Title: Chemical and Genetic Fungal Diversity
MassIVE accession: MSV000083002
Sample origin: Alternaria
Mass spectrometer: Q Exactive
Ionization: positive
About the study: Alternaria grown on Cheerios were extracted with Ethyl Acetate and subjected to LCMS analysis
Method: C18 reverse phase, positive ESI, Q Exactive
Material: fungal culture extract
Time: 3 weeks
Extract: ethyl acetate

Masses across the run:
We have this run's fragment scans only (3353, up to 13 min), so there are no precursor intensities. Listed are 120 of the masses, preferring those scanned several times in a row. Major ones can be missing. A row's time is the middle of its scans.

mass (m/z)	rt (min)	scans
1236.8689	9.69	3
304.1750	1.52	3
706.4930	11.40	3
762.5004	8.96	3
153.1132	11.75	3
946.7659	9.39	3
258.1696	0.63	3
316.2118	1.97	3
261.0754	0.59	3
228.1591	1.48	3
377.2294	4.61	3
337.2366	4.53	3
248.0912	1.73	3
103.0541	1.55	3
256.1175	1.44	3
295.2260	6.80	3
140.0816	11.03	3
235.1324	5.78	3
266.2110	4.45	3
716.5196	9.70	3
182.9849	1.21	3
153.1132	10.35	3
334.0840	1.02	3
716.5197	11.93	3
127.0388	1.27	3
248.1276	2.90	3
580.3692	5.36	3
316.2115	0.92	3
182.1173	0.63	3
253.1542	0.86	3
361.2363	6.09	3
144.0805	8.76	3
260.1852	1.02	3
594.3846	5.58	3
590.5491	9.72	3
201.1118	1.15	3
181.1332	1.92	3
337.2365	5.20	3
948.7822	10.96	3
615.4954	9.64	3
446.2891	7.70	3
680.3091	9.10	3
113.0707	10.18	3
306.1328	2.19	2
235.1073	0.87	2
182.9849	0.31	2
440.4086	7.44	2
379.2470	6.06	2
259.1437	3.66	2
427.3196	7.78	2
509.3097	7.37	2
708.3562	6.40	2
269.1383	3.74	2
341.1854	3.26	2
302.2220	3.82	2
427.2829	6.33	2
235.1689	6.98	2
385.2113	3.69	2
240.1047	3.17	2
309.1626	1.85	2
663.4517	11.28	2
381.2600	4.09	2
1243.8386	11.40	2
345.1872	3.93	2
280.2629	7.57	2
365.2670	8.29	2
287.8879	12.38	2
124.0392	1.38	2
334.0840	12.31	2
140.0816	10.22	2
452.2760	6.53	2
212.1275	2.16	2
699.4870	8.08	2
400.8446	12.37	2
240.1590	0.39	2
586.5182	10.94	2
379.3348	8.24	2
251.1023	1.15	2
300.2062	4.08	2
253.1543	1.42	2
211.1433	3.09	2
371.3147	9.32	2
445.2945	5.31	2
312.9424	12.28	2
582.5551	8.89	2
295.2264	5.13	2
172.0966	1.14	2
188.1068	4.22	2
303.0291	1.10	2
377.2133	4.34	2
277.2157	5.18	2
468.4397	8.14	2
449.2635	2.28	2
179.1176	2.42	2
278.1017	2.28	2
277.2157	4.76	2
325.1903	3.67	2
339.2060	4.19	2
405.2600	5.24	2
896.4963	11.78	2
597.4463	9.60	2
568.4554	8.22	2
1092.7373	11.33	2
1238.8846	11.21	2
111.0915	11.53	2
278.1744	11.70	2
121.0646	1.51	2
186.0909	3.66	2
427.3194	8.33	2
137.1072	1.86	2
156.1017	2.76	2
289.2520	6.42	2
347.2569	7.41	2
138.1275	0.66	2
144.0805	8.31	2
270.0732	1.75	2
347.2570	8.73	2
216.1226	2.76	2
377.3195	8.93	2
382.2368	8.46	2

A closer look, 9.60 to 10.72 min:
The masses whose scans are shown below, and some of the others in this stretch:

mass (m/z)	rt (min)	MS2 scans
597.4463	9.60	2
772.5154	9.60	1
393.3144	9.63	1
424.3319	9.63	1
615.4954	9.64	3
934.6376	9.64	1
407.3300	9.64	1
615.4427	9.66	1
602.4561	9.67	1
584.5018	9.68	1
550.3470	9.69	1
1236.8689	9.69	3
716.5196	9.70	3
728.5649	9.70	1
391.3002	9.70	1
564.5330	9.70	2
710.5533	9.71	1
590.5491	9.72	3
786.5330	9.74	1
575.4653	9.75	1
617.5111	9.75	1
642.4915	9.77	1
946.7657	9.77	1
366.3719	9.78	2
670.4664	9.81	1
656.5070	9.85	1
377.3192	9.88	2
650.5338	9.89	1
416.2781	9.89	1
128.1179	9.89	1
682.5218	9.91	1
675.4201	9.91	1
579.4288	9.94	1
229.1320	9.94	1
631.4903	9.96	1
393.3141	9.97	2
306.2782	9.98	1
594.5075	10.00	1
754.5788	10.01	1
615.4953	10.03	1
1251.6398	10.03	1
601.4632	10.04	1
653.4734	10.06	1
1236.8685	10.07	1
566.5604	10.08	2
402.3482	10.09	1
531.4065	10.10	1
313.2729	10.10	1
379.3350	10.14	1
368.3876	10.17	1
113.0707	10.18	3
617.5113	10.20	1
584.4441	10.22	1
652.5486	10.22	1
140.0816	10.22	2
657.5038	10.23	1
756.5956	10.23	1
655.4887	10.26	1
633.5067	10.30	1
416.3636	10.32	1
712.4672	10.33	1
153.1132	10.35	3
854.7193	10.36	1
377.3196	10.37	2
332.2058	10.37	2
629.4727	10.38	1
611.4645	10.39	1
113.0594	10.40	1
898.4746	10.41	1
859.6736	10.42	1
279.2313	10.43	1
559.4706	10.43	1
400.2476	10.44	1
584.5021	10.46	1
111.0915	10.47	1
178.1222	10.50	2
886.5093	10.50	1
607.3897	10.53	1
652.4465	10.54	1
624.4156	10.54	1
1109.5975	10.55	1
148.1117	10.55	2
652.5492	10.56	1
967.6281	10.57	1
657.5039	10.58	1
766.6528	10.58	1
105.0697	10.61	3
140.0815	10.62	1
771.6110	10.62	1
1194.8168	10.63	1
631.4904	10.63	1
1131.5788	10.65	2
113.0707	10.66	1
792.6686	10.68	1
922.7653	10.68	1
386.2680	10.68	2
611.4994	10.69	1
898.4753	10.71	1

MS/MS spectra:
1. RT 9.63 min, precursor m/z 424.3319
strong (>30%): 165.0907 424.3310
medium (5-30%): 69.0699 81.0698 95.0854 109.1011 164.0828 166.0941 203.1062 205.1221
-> Formula only (level 4): ion C29H44O2+; adduct uncertain.
Peak assignments: 424.3310 C29H44O2+ (precursor); 205.1221 C13H17O2+; 203.1062 C13H15O2+; 165.0907 C10H13O2+; 164.0828 C10H12O2+•; 109.1011 C8H13+; 95.0854 C7H11+; 81.0698 C6H9+; 69.0699 C5H9+

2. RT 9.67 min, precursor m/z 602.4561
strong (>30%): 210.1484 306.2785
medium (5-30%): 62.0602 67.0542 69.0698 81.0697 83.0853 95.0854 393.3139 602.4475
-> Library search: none. No confident formula. Fragments with one fitting formula: 95.0854 C7H11+, 83.0853 C6H11+, 81.0697 C6H9+, 69.0698 C5H9+, 67.0542 C5H7+, 62.0602 C2H8NO+.

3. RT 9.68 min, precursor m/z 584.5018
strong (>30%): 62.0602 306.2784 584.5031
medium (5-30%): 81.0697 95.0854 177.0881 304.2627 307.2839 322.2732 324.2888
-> Likely formula C38H65NO3 ([M+H]+, ion C38H66NO3+). Confidence 0.71.
Structure candidates for C38H65NO3 [M+H]+, most likely first: CCC=CCC=CCC=CCCCCCCCC(=O)OCCNC(=O)CCCCCCCC=CCC=CCCCCC (in silico), p=10%; CCC=CCC=CCC=CCCCCCCCC(=O)N(CCO)C(=O)CCCCCCCC=CCC=CCCCCC (in silico), p=5%; something else, p=85%
Peak assignments: 584.5031 C38H66NO3+ (precursor); 324.2888 C20H38NO2+; 322.2732 C20H36NO2+; 306.2784 C20H36NO+; 304.2627 C20H34NO+; 95.0854 C7H11+; 81.0697 C6H9+; 62.0602 C2H8NO+

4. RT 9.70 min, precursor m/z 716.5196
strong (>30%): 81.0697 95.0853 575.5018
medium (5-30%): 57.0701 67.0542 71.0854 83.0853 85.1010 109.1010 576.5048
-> [M+H]+ of PE 34:2, C39H74NO8P (rule-based lipid annotation). Only the total of carbons and double bonds is known.
Peak assignments: 575.5018 C37H67O4+; 109.1010 C8H13+; 95.0853 C7H11+; 85.1010 C6H13+; 83.0853 C6H11+; 81.0697 C6H9+; 71.0854 C5H11+; 67.0542 C5H7+; 57.0701 C4H9+

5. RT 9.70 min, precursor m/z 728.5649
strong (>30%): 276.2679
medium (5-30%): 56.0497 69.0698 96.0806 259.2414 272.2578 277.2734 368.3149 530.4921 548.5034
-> [M+H]+ of HexCer 35:2;O3, C41H77NO9. Confidence 0.94.
Peak assignments: 548.5034 C35H66NO3+; 530.4921 C35H64NO2+; 368.3149 C22H42NO3+; 276.2679 C19H34N+; 272.2578 C16H34NO2+; 259.2414 C19H31+; 96.0806 C6H10N+; 69.0698 C5H9+; 56.0497 C3H6N+

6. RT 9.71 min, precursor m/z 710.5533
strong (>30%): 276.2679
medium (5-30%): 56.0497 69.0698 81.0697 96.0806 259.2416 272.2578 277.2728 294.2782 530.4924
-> Appears at about the same time as scan 5, and the two masses fit one molecule, C41H77NO9, as [M+H]+ there and [M+H-H2O]+ here. That would make the ion C41H76NO8+.
Peak assignments: 530.4924 C35H64NO2+; 294.2782 C19H36NO+; 276.2679 C19H34N+; 272.2578 C16H34NO2+; 259.2416 C19H31+; 96.0806 C6H10N+; 81.0697 C6H9+; 69.0698 C5H9+; 56.0497 C3H6N+

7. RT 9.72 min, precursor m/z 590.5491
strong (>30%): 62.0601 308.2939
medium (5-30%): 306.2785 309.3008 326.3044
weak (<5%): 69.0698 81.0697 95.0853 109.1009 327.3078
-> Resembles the [M+H-H2O]+ spectrum of Cer 36:2;O2 (m/z 546.5245); the precursor differs by +C2H4O. (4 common, 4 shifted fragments) Ion formula C38H72NO3+. Treat the relationship as a lead only.
Peak assignments: 326.3044 C20H40NO2+; 308.2939 C20H38NO+; 95.0853 C7H11+; 81.0697 C6H9+

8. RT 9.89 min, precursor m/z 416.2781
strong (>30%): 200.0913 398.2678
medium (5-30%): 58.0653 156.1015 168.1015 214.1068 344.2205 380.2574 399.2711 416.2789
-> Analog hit: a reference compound | CCC(C)c1c(O)c(C(=O)C2C3C(C)CC(C)CC3C=CC2C2(C)OC2C)c(O)n1C | [M+H]+ | delta -14.0157 | -CH2. 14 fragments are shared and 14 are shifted. Formula C25H37NO4, [M+H]+. The link is tentative.
Peak assignments: 416.2789 C25H38NO4+ (precursor); 398.2678 C25H36NO3+; 380.2574 C25H34NO2+; 344.2205 C21H30NO3+; 214.1068 C10H16NO4+; 200.0913 C9H14NO4+; 168.1015 C9H14NO2+; 156.1015 C8H14NO2+

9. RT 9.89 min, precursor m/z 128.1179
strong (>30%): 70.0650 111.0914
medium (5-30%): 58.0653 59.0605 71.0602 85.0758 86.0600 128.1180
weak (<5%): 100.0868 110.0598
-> Composition C6H14N3+; not identified further. Confidence 1.00.
Structure candidates for C6H13N3 [M+H]+, most likely first: 2-(2-methyl-4,5-dihydroimidazol-1-yl)ethanamine, CC1=NCCN1CCN, p=10%; something else, p=90%
Peak assignments: 128.1180 C6H14N3+ (precursor); 111.0914 C6H11N2+; 100.0868 C4H10N3+; 85.0758 C4H9N2+; 71.0602 C3H7N2+; 70.0650 C4H8N+; 59.0605 C2H7N2+; 58.0653 C3H8N+

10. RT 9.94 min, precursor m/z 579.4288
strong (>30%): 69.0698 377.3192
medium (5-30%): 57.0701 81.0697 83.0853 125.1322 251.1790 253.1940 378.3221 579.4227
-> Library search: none. Ranked ion formulas (unconfirmed): C40H55N2O+ 0.20. Fragments with one fitting formula: 125.1322 C9H17+, 83.0853 C6H11+, 81.0697 C6H9+, 69.0698 C5H9+, 57.0701 C4H9+.

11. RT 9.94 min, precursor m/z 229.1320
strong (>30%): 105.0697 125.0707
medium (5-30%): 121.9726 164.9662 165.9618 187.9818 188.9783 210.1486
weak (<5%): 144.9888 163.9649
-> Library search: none. No confident formula. Fragments with one fitting formula: 125.0707 C6H9N2O+, 105.0697 C8H9+.

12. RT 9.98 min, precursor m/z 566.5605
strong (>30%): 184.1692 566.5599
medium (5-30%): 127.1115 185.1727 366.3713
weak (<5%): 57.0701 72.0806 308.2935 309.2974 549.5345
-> Likely formula C35H71N3O2 ([M+H]+, ion C35H72N3O2+). Confidence 0.88. Class: Fatty Acyls.
Structure candidates for C35H71N3O2 [M+H]+, most likely first: CCCCCCCCCCCCCCCCCCCC(=O)NCCCCNCCCNC(=O)CCCCCCC (in silico), p=14%; something else, p=86%
Peak assignments: 566.5599 C35H72N3O2+ (precursor); 366.3713 C24H48NO+; 184.1692 C11H22NO+; 127.1115 C8H15O+

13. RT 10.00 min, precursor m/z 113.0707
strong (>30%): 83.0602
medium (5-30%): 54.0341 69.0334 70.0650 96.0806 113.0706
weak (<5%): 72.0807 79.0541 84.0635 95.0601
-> Likely formula C5H8N2O ([M+H]+, ion C5H9N2O+). Confidence 0.92.
Structure candidates for C5H8N2O [M+H]+, most likely first: 2H-pyrimidin-1-ylmethanol, OCN1C=CC=NC1, p=28%; something else, p=72%
Peak assignments: 113.0706 C5H9N2O+ (precursor); 95.0601 C5H7N2+; 83.0602 C4H7N2+; 70.0650 C4H8N+; 69.0334 C4H5O+; 54.0341 C3H4N+

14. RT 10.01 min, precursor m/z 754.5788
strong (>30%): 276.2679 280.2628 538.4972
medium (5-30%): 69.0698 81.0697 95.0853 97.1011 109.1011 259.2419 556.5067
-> Likely formula C43H79NO9 ([M+H]+, ion C43H80NO9+). Confidence 0.90.
Peak assignments: 556.5067 C37H66NO2+; 280.2628 C18H34NO+; 276.2679 C19H34N+; 259.2419 C19H31+; 109.1011 C8H13+; 97.1011 C7H13+; 95.0853 C7H11+; 81.0697 C6H9+; 69.0698 C5H9+

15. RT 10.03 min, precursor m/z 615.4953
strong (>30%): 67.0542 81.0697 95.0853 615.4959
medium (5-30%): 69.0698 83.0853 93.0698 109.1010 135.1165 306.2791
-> Likely formula C39H66O5 ([M+H]+, ion C39H67O5+). Confidence 0.94. Class: Glycerolipids.
Peak assignments: 615.4959 C39H67O5+ (precursor); 135.1165 C10H15+; 109.1010 C8H13+; 95.0853 C7H11+; 93.0698 C7H9+; 83.0853 C6H11+; 81.0697 C6H9+; 69.0698 C5H9+; 67.0542 C5H7+

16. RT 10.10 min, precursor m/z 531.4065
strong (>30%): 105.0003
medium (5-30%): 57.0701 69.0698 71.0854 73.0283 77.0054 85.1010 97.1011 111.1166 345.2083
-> Level 3: C30H58O5S | [M+H]+ | C(O)(CCCCC)CCCCCCOC(=O)CCSCCC(=O)OCCCCCCCCCCCC or isomer Branching and double-bond position are not determined by this spectrum. Compound class: Organic acids and derivatives > Carboxylic acids and derivatives.
Peak assignments: 345.2083 C18H33O4S+; 111.1166 C8H15+; 105.0003 C3H5O2S+; 97.1011 C7H13+; 85.1010 C6H13+; 77.0054 C2H5OS+; 73.0283 C3H5O2+; 71.0854 C5H11+

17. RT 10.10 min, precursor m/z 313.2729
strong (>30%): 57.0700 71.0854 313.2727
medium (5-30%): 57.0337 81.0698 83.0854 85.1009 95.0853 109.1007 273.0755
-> Composition C19H37O3+; not identified further. Confidence 1.00.
Peak assignments: 313.2727 C19H37O3+ (precursor); 109.1007 C8H13+; 95.0853 C7H11+; 85.1009 C6H13+; 83.0854 C6H11+; 81.0698 C6H9+; 71.0854 C5H11+; 57.0700 C4H9+; 57.0337 C3H5O+

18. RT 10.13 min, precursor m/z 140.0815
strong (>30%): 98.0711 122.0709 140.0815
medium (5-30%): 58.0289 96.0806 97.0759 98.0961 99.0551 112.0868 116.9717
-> Likely formula C6H9N3O ([M+H]+, ion C6H10N3O+). Confidence 0.85.
Peak assignments: 140.0815 C6H10N3O+ (precursor); 122.0709 C6H8N3+; 112.0868 C5H10N3+; 99.0551 C4H7N2O+; 98.0711 C4H8N3+; 97.0759 C5H9N2+; 58.0289 C2H4NO+

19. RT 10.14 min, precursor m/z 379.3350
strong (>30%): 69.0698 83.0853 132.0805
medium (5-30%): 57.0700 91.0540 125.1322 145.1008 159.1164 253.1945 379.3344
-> Composition C28H43+; not identified further. Confidence 1.00.
Structure candidates, most likely first: Ergosterol, CC(C)C(C)C=CC(C)C1CCC2C3=CC=C4CC(O)CCC4(C)C3CCC21C as [M+H-H2O]+, p=26%; CC(C)C(C)C=CC(C)C1CCC2C3C(O)C=C4CC(O)CCC4(C)C3CCC12C as [M+H-2H2O]+, p=8%; CC1=C(C=CC2=CCCC3(C)C2CCC3C(C)C=CC(C)C(C)C)CC(O)CC1 as [M+H-H2O]+, p=4%; ergosta-7,22-diene-3beta,6beta-diol, CC(C)C(C)C=CC(C)C1CCC2C3=CC(O)C4CC(O)CCC4(C)C3CCC21C as [M+H-2H2O]+, p=3%; something else, p=59%
Peak assignments: 379.3344 C28H43+ (precursor); 253.1945 C19H25+; 159.1164 C12H15+; 145.1008 C11H13+; 125.1322 C9H17+; 91.0540 C7H7+; 83.0853 C6H11+; 69.0698 C5H9+; 57.0700 C4H9+

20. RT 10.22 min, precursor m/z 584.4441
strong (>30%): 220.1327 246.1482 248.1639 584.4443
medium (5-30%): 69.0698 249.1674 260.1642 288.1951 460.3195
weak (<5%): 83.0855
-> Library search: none. Ranked ion formulas (unconfirmed): C40H58NO2+ 0.48. Fragments with one fitting formula: 69.0698 C5H9+.

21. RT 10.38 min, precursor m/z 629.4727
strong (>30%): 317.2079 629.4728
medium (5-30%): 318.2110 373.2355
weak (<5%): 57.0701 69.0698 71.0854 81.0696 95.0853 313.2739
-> Tentative composition C37H66NaO6+.
Peak assignments: 629.4728 C37H66NaO6+ (precursor); 317.2079 C18H30NaO3+; 313.2739 C19H37O3+; 95.0853 C7H11+; 81.0696 C6H9+; 71.0854 C5H11+; 69.0698 C5H9+; 57.0701 C4H9+

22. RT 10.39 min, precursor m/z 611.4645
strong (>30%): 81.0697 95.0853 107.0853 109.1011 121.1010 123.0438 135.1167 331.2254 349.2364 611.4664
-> Tentative composition C39H63O5+. This ion alone may not settle the call. Confidence 0.69.
Peak assignments: 611.4664 C39H63O5+ (precursor); 349.2364 C21H33O4+; 331.2254 C21H31O3+; 135.1167 C10H15+; 123.0438 C7H7O2+; 121.1010 C9H13+; 109.1011 C8H13+; 107.0853 C8H11+; 95.0853 C7H11+; 81.0697 C6H9+

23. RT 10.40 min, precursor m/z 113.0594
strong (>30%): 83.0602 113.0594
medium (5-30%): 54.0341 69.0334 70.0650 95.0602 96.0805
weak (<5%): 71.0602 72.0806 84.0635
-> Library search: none. No confident formula. Fragments with one fitting formula: 83.0602 C4H7N2+, 69.0334 C4H5O+, 54.0341 C3H4N+.

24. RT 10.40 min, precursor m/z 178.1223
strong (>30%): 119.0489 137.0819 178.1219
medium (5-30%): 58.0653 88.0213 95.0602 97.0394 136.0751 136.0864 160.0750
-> Composition C11H16NO+; not identified further.

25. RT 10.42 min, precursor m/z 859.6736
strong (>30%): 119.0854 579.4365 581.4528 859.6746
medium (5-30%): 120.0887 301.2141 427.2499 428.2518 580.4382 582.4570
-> Likely formula C54H92O6 ([M+Na]+, ion C54H92NaO6+). Confidence 0.90.
Peak assignments: 859.6746 C54H92NaO6+ (precursor); 581.4528 C36H62NaO4+; 579.4365 C36H60NaO4+; 428.2518 C24H37NaO5+•; 301.2141 C18H30NaO2+; 119.0854 C9H11+

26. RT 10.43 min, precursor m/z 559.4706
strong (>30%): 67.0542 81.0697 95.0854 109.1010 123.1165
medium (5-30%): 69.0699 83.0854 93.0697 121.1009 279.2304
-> Tentative composition C36H63O4+. Confidence 0.82.
Peak assignments: 279.2304 C18H31O2+; 123.1165 C9H15+; 121.1009 C9H13+; 109.1010 C8H13+; 95.0854 C7H11+; 93.0697 C7H9+; 83.0854 C6H11+; 81.0697 C6H9+; 69.0699 C5H9+; 67.0542 C5H7+

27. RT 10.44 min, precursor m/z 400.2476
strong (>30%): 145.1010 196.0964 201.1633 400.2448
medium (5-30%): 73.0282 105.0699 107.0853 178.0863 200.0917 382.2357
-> Likely formula C24H33NO4 ([M+H]+, ion C24H34NO4+). Confidence 0.87.
Peak assignments: 400.2448 C24H34NO4+ (precursor); 382.2357 C24H32NO3+; 201.1633 C15H21+; 200.0917 C9H14NO4+; 196.0964 C10H14NO3+; 178.0863 C10H12NO2+; 145.1010 C11H13+; 107.0853 C8H11+; 105.0699 C8H9+; 73.0282 C3H5O2+

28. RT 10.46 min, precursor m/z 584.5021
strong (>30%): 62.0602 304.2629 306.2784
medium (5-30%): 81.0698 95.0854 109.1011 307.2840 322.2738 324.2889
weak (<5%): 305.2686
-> Likely formula C38H65NO3 ([M+H]+, ion C38H66NO3+). Confidence 0.71.
Structure candidates for C38H65NO3 [M+H]+, most likely first: CCC=CCC=CCC=CCCCCCCCC(=O)OCCNC(=O)CCCCCCCC=CCC=CCCCCC (in silico), p=10%; CCC=CCC=CCC=CCCCCCCCC(=O)N(CCO)C(=O)CCCCCCCC=CCC=CCCCCC (in silico), p=5%; something else, p=85%
Peak assignments: 324.2889 C20H38NO2+; 322.2738 C20H36NO2+; 306.2784 C20H36NO+; 304.2629 C20H34NO+; 109.1011 C8H13+; 95.0854 C7H11+; 81.0698 C6H9+; 62.0602 C2H8NO+

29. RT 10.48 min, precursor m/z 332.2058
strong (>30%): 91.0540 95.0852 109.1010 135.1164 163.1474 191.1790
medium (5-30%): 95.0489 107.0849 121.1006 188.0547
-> Tentative composition C16H30NO6+. This scan alone may not settle the call. Confidence 0.79.
Peak assignments: 191.1790 C14H23+; 188.0547 C7H10NO5+; 163.1474 C12H19+; 135.1164 C10H15+; 121.1006 C9H13+; 109.1010 C8H13+; 107.0849 C8H11+; 95.0852 C7H11+; 95.0489 C6H7O+; 91.0540 C7H7+

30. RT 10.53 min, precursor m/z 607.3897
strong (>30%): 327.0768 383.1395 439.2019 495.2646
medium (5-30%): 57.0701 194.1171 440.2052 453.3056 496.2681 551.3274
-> Likely formula C38H55O4P ([M+H]+, ion C38H56O4P+). Confidence 0.83. Class: Organic phosphoric acids and derivatives.
Structure candidates for C38H55O4P [M+H]+, most likely first: CC(C)(C)c1ccc(OP(=O)(Oc2ccc(C(C)(C)C)cc2C(C)(C)C)Oc2ccc(C(C)(C)C)cc2C(C)(C)C)cc1 (in silico), p=20%; something else, p=80%
Peak assignments: 551.3274 C34H48O4P+; 495.2646 C30H40O4P+; 439.2019 C26H32O4P+; 383.1395 C22H24O4P+; 327.0768 C18H16O4P+; 57.0701 C4H9+

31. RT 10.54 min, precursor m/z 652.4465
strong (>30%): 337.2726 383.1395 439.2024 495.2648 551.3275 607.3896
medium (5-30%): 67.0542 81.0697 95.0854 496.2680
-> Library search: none. No confident formula. Losses from the precursor: C2H7N to 607.3896. Fragments with one fitting formula: 95.0854 C7H11+, 81.0697 C6H9+, 67.0542 C5H7+.

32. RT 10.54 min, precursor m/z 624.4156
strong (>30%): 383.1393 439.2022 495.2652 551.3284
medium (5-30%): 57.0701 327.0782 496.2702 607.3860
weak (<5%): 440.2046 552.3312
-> Elutes with scan 30, and the two masses fit one molecule, C38H55O4P, as [M+H]+ there and [M+NH4]+ here. The ion is then C38H59NO4P+.
Structure candidates for C38H55O4P [M+NH4]+, most likely first: CC(C)(C)c1ccc(OP(=O)(Oc2ccc(C(C)(C)C)cc2C(C)(C)C)Oc2ccc(C(C)(C)C)cc2C(C)(C)C)cc1 (in silico), p=17%; something else, p=83%
Peak assignments: 551.3284 C34H48O4P+; 495.2652 C30H40O4P+; 439.2022 C26H32O4P+; 383.1393 C22H24O4P+; 327.0782 C18H16O4P+; 57.0701 C4H9+

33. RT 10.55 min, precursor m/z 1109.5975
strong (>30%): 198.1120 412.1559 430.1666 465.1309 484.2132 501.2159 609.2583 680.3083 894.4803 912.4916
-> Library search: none. No confident formula.

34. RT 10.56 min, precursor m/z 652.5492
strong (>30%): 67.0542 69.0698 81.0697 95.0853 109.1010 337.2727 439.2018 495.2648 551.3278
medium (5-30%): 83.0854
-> Tentative composition C39H74NO6+.
Peak assignments: 337.2727 C21H37O3+; 109.1010 C8H13+; 95.0853 C7H11+; 83.0854 C6H11+; 81.0697 C6H9+; 69.0698 C5H9+; 67.0542 C5H7+

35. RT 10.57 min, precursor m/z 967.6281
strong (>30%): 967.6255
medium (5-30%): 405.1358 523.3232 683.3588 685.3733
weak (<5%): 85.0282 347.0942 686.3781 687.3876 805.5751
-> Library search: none. No confident formula. Losses from the precursor: C6H10O5 to 805.5751. Fragments with one fitting formula: 85.0282 C4H5O2+.

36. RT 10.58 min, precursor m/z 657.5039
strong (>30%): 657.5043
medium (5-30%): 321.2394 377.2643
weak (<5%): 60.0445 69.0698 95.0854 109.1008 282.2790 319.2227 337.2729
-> Likely formula C39H70O6 ([M+Na]+, ion C39H70NaO6+). Confidence 0.89.
Peak assignments: 657.5043 C39H70NaO6+ (precursor); 377.2643 C21H38NaO4+; 337.2729 C21H37O3+; 321.2394 C18H34NaO3+; 319.2227 C18H32NaO3+; 109.1008 C8H13+; 95.0854 C7H11+; 69.0698 C5H9+

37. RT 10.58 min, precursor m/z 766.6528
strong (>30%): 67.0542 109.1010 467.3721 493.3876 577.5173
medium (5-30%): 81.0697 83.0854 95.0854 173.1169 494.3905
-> Tentative composition C46H88NO7+.
Peak assignments: 577.5173 C37H69O4+; 493.3876 C30H53O5+; 467.3721 C28H51O5+; 173.1169 C9H17O3+; 109.1010 C8H13+; 95.0854 C7H11+; 83.0854 C6H11+; 81.0697 C6H9+; 67.0542 C5H7+

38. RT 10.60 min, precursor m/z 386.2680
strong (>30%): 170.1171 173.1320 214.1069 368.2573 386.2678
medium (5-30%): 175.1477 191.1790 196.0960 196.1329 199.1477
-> Likely formula C24H35NO3 ([M+H]+, ion C24H36NO3+). Confidence 0.92.
Peak assignments: 386.2678 C24H36NO3+ (precursor); 368.2573 C24H34NO2+; 199.1477 C15H19+; 196.1329 C11H18NO2+; 196.0960 C10H14NO3+; 191.1790 C14H23+; 175.1477 C13H19+; 173.1320 C13H17+; 170.1171 C9H16NO2+

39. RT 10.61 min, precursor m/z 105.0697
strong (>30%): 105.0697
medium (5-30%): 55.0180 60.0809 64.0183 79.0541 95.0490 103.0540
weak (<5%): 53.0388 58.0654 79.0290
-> Composition C8H9+; not identified further.

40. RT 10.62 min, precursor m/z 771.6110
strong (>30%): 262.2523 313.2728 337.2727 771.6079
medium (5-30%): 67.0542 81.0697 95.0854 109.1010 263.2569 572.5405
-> Tentative composition C46H84NaO7+. This scan alone may not settle the call. Confidence 0.59.
Peak assignments: 771.6079 C46H84NaO7+ (precursor); 337.2727 C21H37O3+; 313.2728 C19H37O3+; 109.1010 C8H13+; 95.0854 C7H11+; 81.0697 C6H9+; 67.0542 C5H7+

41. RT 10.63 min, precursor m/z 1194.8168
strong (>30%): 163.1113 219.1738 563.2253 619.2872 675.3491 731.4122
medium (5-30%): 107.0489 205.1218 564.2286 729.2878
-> [M+NH4]+ of C73H108O12, probably Antioxidant 1010, CC(C)(C)c1cc(CCC(=O)OCC(COC(=O)CCc2cc(C(C)(C)C)c(O)c(C(C)(C)C)c2)(COC(=O)CCc2cc(C(C)(C)C)c(O)c(C(C)(C)C)c2)COC(=O)CCc2cc(C(C)(C)C)c(O)c(C(C)(C)C)c2)cc(C(C)(C)C)c1O. Confidence 0.84.
Structure candidates for C73H108O12 [M+NH4]+, most likely first: Antioxidant 1010, CC(C)(C)c1cc(CCC(=O)OCC(COC(=O)CCc2cc(C(C)(C)C)c(O)c(C(C)(C)C)c2)(COC(=O)CCc2cc(C(C)(C)C)c(O)c(C(C)(C)C)c2)COC(=O)CCc2cc(C(C)(C)C)c(O)c(C(C)(C)C)c2)cc(C(C)(C)C)c1O, p=84%; something else, p=16%
Peak assignments: 731.4122 C44H59O9+; 729.2878 C41H45O12+; 675.3491 C40H51O9+; 219.1738 C15H23O+; 205.1218 C13H17O2+; 163.1113 C11H15O+; 107.0489 C7H7O+ hydroxybenzyl

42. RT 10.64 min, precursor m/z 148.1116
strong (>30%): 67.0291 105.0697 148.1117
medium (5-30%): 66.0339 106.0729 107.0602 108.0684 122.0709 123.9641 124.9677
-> Tentative composition C10H14N+. Possibly formed in the source.

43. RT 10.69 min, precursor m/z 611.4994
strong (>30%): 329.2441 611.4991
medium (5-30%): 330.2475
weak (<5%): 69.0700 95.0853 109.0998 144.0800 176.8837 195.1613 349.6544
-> Tentative composition C38H68NaO4+. Confidence 0.89.
Peak assignments: 611.4991 C38H68NaO4+ (precursor); 329.2441 C20H34NaO2+

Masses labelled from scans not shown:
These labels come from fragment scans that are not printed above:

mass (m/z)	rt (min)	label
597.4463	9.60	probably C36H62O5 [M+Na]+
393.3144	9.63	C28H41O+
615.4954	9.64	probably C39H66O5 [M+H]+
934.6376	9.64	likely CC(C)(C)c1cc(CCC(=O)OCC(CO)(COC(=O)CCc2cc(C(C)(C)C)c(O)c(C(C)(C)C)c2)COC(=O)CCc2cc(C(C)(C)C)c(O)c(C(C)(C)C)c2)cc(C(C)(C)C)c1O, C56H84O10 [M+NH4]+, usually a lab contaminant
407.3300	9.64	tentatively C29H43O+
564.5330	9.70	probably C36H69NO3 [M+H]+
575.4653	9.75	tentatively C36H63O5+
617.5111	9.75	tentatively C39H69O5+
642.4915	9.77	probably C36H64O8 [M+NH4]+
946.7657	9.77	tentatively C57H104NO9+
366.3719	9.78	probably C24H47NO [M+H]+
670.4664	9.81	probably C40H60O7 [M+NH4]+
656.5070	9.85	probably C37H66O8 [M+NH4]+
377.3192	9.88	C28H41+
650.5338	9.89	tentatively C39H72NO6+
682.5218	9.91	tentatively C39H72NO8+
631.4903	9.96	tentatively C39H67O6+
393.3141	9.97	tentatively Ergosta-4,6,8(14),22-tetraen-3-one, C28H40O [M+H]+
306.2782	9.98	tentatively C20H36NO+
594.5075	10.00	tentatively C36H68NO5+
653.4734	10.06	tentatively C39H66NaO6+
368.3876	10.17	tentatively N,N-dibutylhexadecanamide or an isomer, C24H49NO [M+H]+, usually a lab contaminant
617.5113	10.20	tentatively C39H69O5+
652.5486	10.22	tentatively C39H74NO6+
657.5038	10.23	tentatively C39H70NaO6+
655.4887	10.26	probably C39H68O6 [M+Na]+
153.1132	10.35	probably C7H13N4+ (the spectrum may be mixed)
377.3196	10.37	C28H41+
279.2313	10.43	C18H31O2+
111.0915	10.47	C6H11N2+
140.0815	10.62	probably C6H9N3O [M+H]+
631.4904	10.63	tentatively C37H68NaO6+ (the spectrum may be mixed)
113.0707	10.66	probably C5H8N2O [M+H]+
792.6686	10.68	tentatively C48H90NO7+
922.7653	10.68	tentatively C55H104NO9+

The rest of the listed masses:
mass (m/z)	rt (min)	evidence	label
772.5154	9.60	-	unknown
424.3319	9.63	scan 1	C29H44O2+
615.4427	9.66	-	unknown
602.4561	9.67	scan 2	unknown
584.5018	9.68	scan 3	probably C38H65NO3 [M+H]+
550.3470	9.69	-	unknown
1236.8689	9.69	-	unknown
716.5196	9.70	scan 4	PE 34:2, C39H74NO8P [M+H]+
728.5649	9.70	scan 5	HexCer 35:2;O3, C41H77NO9 [M+H]+
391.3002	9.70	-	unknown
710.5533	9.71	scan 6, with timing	probably [M+H-H2O]+ of the molecule that gives 728.5649 (HexCer 35:2;O3)
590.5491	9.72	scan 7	C38H72NO3+
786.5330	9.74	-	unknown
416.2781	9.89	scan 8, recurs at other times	probably C25H37NO4 [M+H]+ (perhaps background, or a peak's tail)
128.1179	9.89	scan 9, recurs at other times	C6H14N3+ (perhaps background, or a peak's tail)
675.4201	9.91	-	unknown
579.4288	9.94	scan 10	unknown
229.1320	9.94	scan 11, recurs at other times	unknown (perhaps background, or a peak's tail)
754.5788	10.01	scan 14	probably C43H79NO9 [M+H]+
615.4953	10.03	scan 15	probably C39H66O5 [M+H]+
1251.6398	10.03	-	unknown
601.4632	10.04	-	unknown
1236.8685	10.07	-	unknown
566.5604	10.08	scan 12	probably C35H71N3O2 [M+H]+
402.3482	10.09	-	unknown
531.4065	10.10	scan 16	tentatively CCCCCCCCCCCCOC(=O)CCSCCC(=O)OCCCCCCC(O)CCCCC or an isomer, C30H58O5S [M+H]+, usually a lab contaminant
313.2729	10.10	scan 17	C19H37O3+
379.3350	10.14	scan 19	C28H43+
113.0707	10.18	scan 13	probably C5H8N2O [M+H]+
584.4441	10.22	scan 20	unknown
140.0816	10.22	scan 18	probably C6H9N3O [M+H]+
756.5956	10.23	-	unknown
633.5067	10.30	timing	probably [M+H]+ of the molecule that gives 655.4887 (C39H68O6)
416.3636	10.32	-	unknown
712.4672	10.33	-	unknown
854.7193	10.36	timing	probably [M+NH4]+ of the molecule that gives 859.6736 (C54H92O6)
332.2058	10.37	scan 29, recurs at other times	tentatively C16H30NO6+ (perhaps background, or a peak's tail)
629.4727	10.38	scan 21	tentatively C37H66NaO6+
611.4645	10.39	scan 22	tentatively C39H63O5+
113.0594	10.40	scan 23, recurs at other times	unknown (perhaps background, or a peak's tail)
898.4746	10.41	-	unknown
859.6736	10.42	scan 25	probably C54H92O6 [M+Na]+
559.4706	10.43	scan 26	tentatively C36H63O4+
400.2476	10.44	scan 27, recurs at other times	probably C24H33NO4 [M+H]+ (perhaps background, or a peak's tail)
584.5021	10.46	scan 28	probably C38H65NO3 [M+H]+
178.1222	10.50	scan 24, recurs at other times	probably C11H16NO+ (perhaps background, or a peak's tail)
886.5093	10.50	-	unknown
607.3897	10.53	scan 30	probably C38H55O4P [M+H]+
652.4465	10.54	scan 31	unknown
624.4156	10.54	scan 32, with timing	probably [M+NH4]+ of the molecule that gives 607.3897 (C38H55O4P)
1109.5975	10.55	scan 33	unknown
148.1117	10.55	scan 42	tentatively C10H14N+
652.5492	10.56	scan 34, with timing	probably [M+NH4]+ of the molecule that gives 657.5039 (C39H70O6)
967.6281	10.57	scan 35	unknown
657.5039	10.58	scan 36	probably C39H70O6 [M+Na]+
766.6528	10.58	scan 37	tentatively C46H88NO7+
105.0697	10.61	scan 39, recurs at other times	probably C8H9+ (perhaps background, or a peak's tail)
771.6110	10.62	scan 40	tentatively C46H84NaO7+
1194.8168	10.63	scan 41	likely Antioxidant 1010, C73H108O12 [M+NH4]+, usually a lab contaminant
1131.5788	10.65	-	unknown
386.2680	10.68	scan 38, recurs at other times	probably C24H35NO3 [M+H]+ (perhaps background, or a peak's tail)
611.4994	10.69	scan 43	tentatively C38H68NaO4+
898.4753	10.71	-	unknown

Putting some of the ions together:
- At 9.70 min, 2 masses probably come from one molecule, HexCer 35:2;O3 (C41H77NO9): 728.5649 [M+H]+ and 710.5533 [M+H-H2O]+.
- At 10.26 min, 2 masses probably come from one molecule, C39H68O6: 655.4887 [M+Na]+ and 633.5067 [M+H]+.
- At 10.42 min, 2 masses probably come from one molecule, C54H92O6: 859.6736 [M+Na]+ and 854.7193 [M+NH4]+.
- At 10.53 min, 2 masses probably come from one molecule, C38H55O4P: 607.3897 [M+H]+ and 624.4156 [M+NH4]+.
- At 10.58 min, 2 masses probably come from one molecule, C39H70O6: 657.5039 [M+Na]+ and 652.5492 [M+NH4]+.